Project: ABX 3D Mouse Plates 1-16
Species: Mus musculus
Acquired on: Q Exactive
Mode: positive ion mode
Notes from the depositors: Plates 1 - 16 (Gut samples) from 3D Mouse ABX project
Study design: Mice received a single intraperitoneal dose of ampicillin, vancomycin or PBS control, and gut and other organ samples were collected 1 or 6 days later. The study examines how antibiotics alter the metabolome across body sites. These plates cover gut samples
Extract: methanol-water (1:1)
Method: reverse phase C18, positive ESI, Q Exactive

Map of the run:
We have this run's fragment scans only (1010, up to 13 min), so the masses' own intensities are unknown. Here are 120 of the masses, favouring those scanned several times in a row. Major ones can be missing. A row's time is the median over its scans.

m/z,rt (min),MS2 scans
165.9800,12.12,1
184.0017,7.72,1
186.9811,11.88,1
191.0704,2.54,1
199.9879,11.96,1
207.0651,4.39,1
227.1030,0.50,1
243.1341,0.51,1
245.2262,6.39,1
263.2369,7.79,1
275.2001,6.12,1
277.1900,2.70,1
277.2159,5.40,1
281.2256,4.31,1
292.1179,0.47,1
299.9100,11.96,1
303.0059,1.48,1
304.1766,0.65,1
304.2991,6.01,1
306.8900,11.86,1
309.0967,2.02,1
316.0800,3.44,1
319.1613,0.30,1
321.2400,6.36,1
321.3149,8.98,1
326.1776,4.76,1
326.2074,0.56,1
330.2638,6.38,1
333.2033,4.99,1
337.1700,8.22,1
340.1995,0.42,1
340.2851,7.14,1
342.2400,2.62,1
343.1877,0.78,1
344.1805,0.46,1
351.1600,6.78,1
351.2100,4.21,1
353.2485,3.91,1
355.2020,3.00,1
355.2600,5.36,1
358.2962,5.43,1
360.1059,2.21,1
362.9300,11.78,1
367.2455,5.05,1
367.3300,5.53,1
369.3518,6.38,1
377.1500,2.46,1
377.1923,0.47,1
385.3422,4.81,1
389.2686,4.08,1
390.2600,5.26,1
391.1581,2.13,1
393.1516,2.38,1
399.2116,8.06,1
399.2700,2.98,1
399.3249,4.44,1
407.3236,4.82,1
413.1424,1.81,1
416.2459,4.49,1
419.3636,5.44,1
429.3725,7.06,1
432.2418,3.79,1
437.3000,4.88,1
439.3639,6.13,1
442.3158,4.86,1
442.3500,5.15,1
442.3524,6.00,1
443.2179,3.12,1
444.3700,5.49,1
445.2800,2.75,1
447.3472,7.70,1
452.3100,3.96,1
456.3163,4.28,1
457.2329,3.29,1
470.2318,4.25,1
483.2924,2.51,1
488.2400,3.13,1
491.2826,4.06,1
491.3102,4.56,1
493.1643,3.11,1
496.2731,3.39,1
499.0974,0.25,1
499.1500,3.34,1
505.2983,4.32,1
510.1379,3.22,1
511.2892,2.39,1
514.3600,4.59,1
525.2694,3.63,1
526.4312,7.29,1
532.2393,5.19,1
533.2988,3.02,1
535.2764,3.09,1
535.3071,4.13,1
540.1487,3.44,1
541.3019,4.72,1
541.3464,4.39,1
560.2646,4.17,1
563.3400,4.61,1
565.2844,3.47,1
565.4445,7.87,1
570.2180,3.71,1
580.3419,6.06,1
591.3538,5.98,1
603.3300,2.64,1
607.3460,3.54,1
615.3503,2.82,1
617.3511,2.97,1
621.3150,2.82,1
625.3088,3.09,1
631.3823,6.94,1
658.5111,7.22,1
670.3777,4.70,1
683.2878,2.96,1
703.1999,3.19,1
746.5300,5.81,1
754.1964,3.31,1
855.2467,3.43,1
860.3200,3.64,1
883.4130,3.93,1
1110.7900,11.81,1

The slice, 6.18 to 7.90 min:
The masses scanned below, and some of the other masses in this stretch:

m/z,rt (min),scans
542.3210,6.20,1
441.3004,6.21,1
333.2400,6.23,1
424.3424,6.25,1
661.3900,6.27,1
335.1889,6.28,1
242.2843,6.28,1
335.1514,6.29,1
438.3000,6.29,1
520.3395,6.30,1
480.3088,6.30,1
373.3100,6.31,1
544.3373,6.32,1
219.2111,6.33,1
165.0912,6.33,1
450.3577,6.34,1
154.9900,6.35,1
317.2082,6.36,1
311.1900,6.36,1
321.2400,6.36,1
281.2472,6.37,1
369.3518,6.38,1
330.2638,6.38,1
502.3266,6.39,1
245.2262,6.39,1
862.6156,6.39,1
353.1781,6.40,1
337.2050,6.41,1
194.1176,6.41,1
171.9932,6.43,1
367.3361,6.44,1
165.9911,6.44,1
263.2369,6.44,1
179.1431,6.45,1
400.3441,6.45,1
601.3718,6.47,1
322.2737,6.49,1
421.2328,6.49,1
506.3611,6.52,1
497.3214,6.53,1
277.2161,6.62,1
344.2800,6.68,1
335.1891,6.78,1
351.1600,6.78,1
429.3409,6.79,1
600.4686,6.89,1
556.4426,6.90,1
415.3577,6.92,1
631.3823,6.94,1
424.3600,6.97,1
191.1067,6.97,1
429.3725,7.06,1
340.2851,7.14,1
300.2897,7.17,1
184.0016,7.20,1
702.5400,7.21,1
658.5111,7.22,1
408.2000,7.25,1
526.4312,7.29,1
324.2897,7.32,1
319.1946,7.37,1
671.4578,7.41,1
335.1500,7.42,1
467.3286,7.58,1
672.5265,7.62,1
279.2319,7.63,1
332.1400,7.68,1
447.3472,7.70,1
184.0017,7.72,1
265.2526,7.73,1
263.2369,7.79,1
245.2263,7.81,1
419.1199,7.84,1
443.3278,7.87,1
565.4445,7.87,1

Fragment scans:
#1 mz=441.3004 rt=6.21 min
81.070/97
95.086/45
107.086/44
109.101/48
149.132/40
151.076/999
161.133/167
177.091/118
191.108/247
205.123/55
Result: [M+H]+ of C28H40O4; a weak lead is 13'-carboxy-gamma-tocotrienol, CC(=CCCC(C)=CCCC1(C)CCc2cc(O)c(C)c(C)c2O1)CCC=C(C)C(=O)O or something close to it. Estimated probability 0.52.
Possible structures for C28H40O4 [M+H]+ (probability):
0.24 13'-carboxy-gamma-tocotrienol, CC(=CCCC(C)=CCCC1(C)CCc2cc(O)c(C)c(C)c2O1)CCC=C(C)C(=O)O
0.05 CC(=CCCC(C)=CCCC1(C)CCc2c(C)c(O)cc(C)c2O1)CCC=C(C)C(=O)O
0.71 other
Peak formulas, by exact mass:
205.123: C13H17O2+
191.108: C12H15O2+
177.091: C11H13O2+
161.133: C12H17+
151.076: C9H11O2+
149.132: C11H17+
109.101: C8H13+
107.086: C8H11+
95.086: C7H11+
81.070: C6H9+

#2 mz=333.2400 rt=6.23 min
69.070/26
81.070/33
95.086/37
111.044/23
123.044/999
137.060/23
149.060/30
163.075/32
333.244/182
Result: Best ion formula, uncertain: C19H34NaO3+. Another ion of the same compound would help confirm this. Estimated probability 0.57.
Peak formulas, by exact mass:
333.244: C19H34NaO3+ (precursor)
123.044: C7H7O2+

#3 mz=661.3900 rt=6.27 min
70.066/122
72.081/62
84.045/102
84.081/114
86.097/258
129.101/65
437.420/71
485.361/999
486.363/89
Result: By mass alone: 86.097 C5H12N+, 84.081 C5H10N+, 84.045 C4H6NO+, 72.081 C4H10N+, 70.066 C4H8N+. Possible markers: 86.097 (leucine or isoleucine immonium).

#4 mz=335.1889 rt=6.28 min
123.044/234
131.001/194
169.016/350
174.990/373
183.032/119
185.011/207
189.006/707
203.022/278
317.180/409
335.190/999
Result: By mass alone: 123.044 C7H7O2+.

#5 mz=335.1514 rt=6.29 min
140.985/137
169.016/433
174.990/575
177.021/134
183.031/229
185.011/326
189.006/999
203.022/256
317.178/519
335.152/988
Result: Probably not a sample metabolite as such: nickel adduct ion, NiC16H27N3O+. A better scan would help confirm this. Estimated probability 0.67.

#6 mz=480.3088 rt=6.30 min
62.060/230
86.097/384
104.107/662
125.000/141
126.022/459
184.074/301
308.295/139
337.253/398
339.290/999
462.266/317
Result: Ion formula C23H47NO7P+; adduct and structure open. Estimated probability 0.98. Likely class: Glycerophospholipids. A better scan would help confirm this.
Peak formulas, by exact mass:
339.290: C21H39O3+ (loss of C2H8NO4P)
308.295: C20H38NO+ (loss of C3H9O6P)
184.074: C5H15NO4P+
125.000: C2H6O4P+
104.107: C5H14NO+
86.097: C5H12N+
62.060: C2H8NO+

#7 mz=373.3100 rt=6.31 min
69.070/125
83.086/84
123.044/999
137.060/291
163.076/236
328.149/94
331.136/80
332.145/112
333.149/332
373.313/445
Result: By mass alone: 123.044 C7H7O2+, 83.086 C6H11+, 69.070 C5H9+.

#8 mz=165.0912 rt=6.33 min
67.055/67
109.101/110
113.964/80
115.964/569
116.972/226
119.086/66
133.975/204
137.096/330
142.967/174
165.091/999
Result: Best ion formula, uncertain: C10H13O2+.

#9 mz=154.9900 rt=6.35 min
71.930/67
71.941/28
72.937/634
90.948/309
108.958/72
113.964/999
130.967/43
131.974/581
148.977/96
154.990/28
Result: Reads as inorganic or metal-containing ion. Estimated probability 0.80.

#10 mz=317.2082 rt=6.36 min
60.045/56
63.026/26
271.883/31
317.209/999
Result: Best ion formula, uncertain: C18H30NaO3+. A better scan would help confirm this.

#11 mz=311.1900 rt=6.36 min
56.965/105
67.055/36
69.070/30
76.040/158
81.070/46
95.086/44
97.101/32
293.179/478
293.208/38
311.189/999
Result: By mass alone: 97.101 C7H13+, 95.086 C7H11+, 81.070 C6H9+, 76.040 C2H6NO2+, 69.070 C5H9+, 67.055 C5H7+.

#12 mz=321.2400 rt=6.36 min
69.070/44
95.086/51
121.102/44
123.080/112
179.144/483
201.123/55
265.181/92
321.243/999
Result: Formula candidates: C18H34NaO3+, score 0.09. By mass alone: 121.102 C9H13+, 95.086 C7H11+, 69.070 C5H9+.

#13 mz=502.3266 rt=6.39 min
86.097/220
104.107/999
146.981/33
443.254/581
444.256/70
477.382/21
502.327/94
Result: Ion C24H50NNaO6P+, likely [M+Na]+ of C24H50NO6P; structure open. Estimated probability 1.00. Likely class: Glycerophospholipids.
Peak formulas, by exact mass:
502.327: C24H50NNaO6P+ (precursor)
443.254: C21H41NaO6P+ (loss of C3H9N)
104.107: C5H14NO+
86.097: C5H12N+

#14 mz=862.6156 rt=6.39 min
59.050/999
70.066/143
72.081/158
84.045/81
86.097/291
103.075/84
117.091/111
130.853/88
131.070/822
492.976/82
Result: By mass alone: 131.070 C6H11O3+, 117.091 C6H13O2+, 103.075 C5H11O2+, 86.097 C5H12N+, 84.045 C4H6NO+, 72.081 C4H10N+, 70.066 C4H8N+, 59.050 C3H7O+. Possible markers: 86.097 (leucine or isoleucine immonium).

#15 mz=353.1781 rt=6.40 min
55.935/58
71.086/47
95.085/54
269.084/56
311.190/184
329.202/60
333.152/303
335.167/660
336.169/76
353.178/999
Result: Formula candidates: C19H29O4S+, score 0.85. Under C19H29O4S+: fragment formulas: 335.167 C19H27O3S+, 269.084 C13H17O4S+, 95.085 C7H11+, 71.086 C5H11+. Losses from the precursor: H2O to 335.167.

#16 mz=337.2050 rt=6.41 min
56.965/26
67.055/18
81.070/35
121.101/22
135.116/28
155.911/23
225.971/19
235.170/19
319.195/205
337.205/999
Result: Formula candidates: C16H33O5S+, score 0.12. Losses from the precursor: H2O to 319.195. By mass alone: 135.116 C10H15+, 121.101 C9H13+, 81.070 C6H9+, 67.055 C5H7+.

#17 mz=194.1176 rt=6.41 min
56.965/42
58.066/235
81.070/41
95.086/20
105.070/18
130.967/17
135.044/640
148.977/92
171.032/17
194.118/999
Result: [M]+ of C11H16NO2; best candidate, uncertain: (4-carboxyphenyl)methyl-trimethylazanium, C[N+](C)(C)Cc1ccc(C(=O)O)cc1. Estimated probability 0.55.
Possible structures for C11H16NO2 [M]+ (probability):
0.55 (4-carboxyphenyl)methyl-trimethylazanium, C[N+](C)(C)Cc1ccc(C(=O)O)cc1
0.06 (3-carboxyphenyl)methyl-trimethylazanium, C[N+](C)(C)Cc1cccc(C(=O)O)c1
0.39 other
Peak formulas, by exact mass:
194.118: C11H16NO2+ (precursor)
135.044: C8H7O2+ (loss of C3H9N)
81.070: C6H9+ (loss of C5H7NO2)
58.066: C3H8N+ (loss of C8H8O2)

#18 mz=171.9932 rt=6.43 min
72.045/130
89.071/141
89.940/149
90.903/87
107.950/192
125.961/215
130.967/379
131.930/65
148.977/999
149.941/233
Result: Reads as inorganic or metal-containing ion. Estimated probability 0.80.

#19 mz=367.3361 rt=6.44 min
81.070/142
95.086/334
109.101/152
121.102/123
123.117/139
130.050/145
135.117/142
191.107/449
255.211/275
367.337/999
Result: Ion formula C27H43+; adduct and structure open. Estimated probability 0.96. Likely class: Steroids and steroid derivatives. A better scan would help confirm this.
Possible structures (probability):
0.22 7alpha-Hydroxycholesterol, CC(C)CCCC(C)C1CCC2C3C(O)C=C4CC(O)CCC4(C)C3CCC12C as [M+H-2H2O]+
0.13 CC(C)CCCC(C)C1CCC2(O)C3CC=C4CC(O)CCC4(C)C3CCC12C as [M+H-2H2O]+
0.09 CC(C)CCCC(C)C1CCC2C3=CC=C4CC=CCC4(C)C3CCC21C as [M+H]+
0.08 22R-hydroxycholesterol (LMST01010086), CC(C)CCC(O)C(C)C1CCC2C3CC=C4CC(O)CCC4(C)C3CCC12C as [M+H-2H2O]+
0.48 other
Peak formulas, by exact mass:
367.337: C27H43+ (precursor)
255.211: C19H27+ (loss of C8H16)
135.117: C10H15+
123.117: C9H15+
121.102: C9H13+
109.101: C8H13+
95.086: C7H11+
81.070: C6H9+

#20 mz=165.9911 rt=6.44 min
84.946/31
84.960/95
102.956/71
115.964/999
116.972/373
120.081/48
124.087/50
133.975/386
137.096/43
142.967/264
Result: Reads as inorganic or metal-containing ion. Estimated probability 0.80.

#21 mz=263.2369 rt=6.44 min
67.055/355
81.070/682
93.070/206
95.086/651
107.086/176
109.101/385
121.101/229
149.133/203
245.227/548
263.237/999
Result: Ion formula C18H31O+; adduct and structure open. Estimated probability 1.00.
Peak formulas, by exact mass:
263.237: C18H31O+ (precursor)
245.227: C18H29+ (loss of H2O)
149.133: C11H17+ (loss of C7H14O)
121.101: C9H13+ (loss of C9H18O)
109.101: C8H13+ (loss of C10H18O)
107.086: C8H11+ (loss of C10H20O)
95.086: C7H11+ (loss of C11H20O)
93.070: C7H9+ (loss of C11H22O)
81.070: C6H9+ (loss of C12H22O)
67.055: C5H7+ (loss of C13H24O)

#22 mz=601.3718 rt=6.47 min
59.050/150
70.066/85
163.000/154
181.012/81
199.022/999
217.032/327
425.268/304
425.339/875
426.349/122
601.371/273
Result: Ion C33H54NaO8+, likely [M+Na]+ of C33H54O8; structure open. Estimated probability 0.83.
Possible structures for C33H54O8 [M+Na]+ (probability):
0.14 CC(C)CC(=O)CC(C)C1CCC2C3CCC4CC(OC5OC(C(=O)O)C(O)C(O)C5O)CCC4(C)C3CCC12C
0.86 other
Peak formulas, by exact mass:
601.371: C33H54NaO8+ (precursor)
425.339: C27H46NaO2+ (loss of C6H8O6)
425.268: C25H38NaO4+ (loss of C8H16O4)
217.032: C6H10NaO7+
199.022: C6H8NaO6+
181.012: C6H6NaO5+
163.000: C6H4NaO4+
59.050: C3H7O+

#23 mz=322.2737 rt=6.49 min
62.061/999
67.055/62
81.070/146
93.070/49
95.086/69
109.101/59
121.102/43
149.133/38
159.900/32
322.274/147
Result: A weak lead: NAE 18:3, C20H35NO2, [M+H]+. Estimated probability 0.94.
Peak formulas, by exact mass:
322.274: C20H36NO2+ (precursor)
121.102: C9H13+
109.101: C8H13+
95.086: C7H11+
93.070: C7H9+
81.070: C6H9+
67.055: C5H7+
62.061: C2H8NO+

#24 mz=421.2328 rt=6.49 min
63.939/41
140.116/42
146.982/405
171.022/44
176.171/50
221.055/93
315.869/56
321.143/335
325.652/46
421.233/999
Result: [M+Na]+ of C18H39O7P; best candidate, uncertain: Tri(butoxyethyl)phosphate, CCCCOCCOP(=O)(OCCOCCCC)OCCOCCCC. Estimated probability 0.62. Likely class: Organic phosphoric acids and derivatives.
Possible structures for C18H39O7P [M+Na]+ (probability):
0.68 Tri(butoxyethyl)phosphate, CCCCOCCOP(=O)(OCCOCCCC)OCCOCCCC
0.32 other
Peak formulas, by exact mass:
421.233: C18H39NaO7P+ (precursor)
321.143: C12H27NaO6P+ (loss of C6H12O)
221.055: C6H15NaO5P+
146.982: C2H5NaO4P+

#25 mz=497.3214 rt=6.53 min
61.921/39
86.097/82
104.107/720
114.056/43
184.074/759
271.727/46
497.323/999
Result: By mass alone: 114.056 C5H8NO2+, 104.107 C5H14NO+, 86.097 C5H12N+. Possible markers: 104.107 (choline).

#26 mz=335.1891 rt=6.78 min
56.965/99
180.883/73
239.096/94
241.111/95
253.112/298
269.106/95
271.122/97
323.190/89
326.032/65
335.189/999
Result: Probably not a sample metabolite as such: calcium adduct ion, CaC18H31O3+. Estimated probability 0.62.

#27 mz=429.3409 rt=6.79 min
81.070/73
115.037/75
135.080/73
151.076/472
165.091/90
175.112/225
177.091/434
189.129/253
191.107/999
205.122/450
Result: By mass alone: 151.076 C9H11O2+, 81.070 C6H9+.

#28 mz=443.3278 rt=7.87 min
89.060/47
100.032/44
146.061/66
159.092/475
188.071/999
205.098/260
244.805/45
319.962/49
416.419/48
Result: [M+H]+ of C27H42N2O3; a weak lead is C16:0 N-Acyl Tryptophan, CCCCCCCCCCCCCCCC(=O)NC(Cc1c[nH]c2ccccc12)C(=O)O or something close to it. Estimated probability 0.66. Likely class: Carboxylic acids and derivatives.
Peak formulas, by exact mass:
205.098: C11H13N2O2+
188.071: C11H10NO2+
159.092: C10H11N2+
146.061: C9H8NO+

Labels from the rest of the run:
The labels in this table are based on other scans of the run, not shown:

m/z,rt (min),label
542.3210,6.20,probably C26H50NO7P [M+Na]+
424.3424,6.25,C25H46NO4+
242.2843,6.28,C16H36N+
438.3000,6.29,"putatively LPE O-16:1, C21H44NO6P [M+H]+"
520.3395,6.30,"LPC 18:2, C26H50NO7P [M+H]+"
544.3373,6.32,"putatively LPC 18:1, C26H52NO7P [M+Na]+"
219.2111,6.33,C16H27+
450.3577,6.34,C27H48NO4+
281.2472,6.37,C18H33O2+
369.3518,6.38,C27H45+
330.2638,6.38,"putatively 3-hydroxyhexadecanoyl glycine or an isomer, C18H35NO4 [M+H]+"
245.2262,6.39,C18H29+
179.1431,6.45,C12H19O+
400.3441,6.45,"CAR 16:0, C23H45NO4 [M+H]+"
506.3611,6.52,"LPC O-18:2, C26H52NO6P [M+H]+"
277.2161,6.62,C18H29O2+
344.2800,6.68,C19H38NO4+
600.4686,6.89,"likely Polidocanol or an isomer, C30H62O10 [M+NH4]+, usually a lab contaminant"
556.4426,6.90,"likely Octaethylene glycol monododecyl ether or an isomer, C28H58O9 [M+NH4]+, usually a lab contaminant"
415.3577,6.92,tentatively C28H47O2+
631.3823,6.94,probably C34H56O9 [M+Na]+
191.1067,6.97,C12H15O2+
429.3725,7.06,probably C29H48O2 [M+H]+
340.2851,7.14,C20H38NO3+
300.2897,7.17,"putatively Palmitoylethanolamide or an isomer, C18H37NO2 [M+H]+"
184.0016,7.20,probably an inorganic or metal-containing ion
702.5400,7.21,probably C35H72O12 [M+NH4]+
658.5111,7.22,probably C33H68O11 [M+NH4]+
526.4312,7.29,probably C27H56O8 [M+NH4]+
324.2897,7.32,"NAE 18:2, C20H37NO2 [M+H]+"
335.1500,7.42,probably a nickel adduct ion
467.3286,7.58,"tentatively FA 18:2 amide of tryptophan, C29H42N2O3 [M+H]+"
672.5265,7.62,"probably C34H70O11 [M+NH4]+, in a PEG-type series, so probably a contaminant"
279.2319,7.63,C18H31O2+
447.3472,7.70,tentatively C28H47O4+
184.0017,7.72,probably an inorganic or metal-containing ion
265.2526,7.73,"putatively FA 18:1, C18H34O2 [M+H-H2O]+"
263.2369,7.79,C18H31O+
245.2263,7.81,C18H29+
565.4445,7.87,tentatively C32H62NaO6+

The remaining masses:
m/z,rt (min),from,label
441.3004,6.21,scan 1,"tentatively 13'-carboxy-gamma-tocotrienol or an isomer, C28H40O4 [M+H]+"
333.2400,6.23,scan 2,tentatively C19H34NaO3+
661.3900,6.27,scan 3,unlabelled
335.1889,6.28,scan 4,unlabelled
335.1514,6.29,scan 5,probably a nickel adduct ion
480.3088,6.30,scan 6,probably C23H47NO7P+
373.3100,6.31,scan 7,unlabelled
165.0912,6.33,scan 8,tentatively C10H13O2+
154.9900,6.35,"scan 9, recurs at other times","probably an inorganic or metal-containing ion (perhaps background, or a peak's tail)"
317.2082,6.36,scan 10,tentatively C18H30NaO3+
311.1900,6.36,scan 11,unlabelled
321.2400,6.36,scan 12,unlabelled
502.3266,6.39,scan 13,probably C24H50NO6P [M+Na]+
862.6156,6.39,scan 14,unlabelled
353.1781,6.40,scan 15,unlabelled
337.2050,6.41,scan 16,unlabelled
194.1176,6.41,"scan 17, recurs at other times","tentatively (4-carboxyphenyl)methyl-trimethylazanium, C11H16NO2 [M]+, usually a lab contaminant (perhaps background, or a peak's tail)"
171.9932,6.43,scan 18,probably an inorganic or metal-containing ion
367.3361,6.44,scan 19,probably C27H43+
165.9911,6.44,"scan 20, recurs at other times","probably an inorganic or metal-containing ion (perhaps background, or a peak's tail)"
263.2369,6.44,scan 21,C18H31O+
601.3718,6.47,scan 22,probably C33H54O8 [M+Na]+
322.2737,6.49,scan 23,"tentatively NAE 18:3, C20H35NO2 [M+H]+"
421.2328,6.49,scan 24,"tentatively Tri(butoxyethyl)phosphate, C18H39O7P [M+Na]+, usually a lab contaminant"
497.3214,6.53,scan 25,unlabelled
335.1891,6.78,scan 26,probably a calcium adduct ion
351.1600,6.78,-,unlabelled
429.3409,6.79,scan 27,unlabelled
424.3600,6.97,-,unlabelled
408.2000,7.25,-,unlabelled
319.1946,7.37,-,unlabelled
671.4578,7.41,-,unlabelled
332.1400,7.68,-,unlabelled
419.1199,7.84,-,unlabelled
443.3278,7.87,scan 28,"tentatively C16:0 N-Acyl Tryptophan or an isomer, C27H42N2O3 [M+H]+"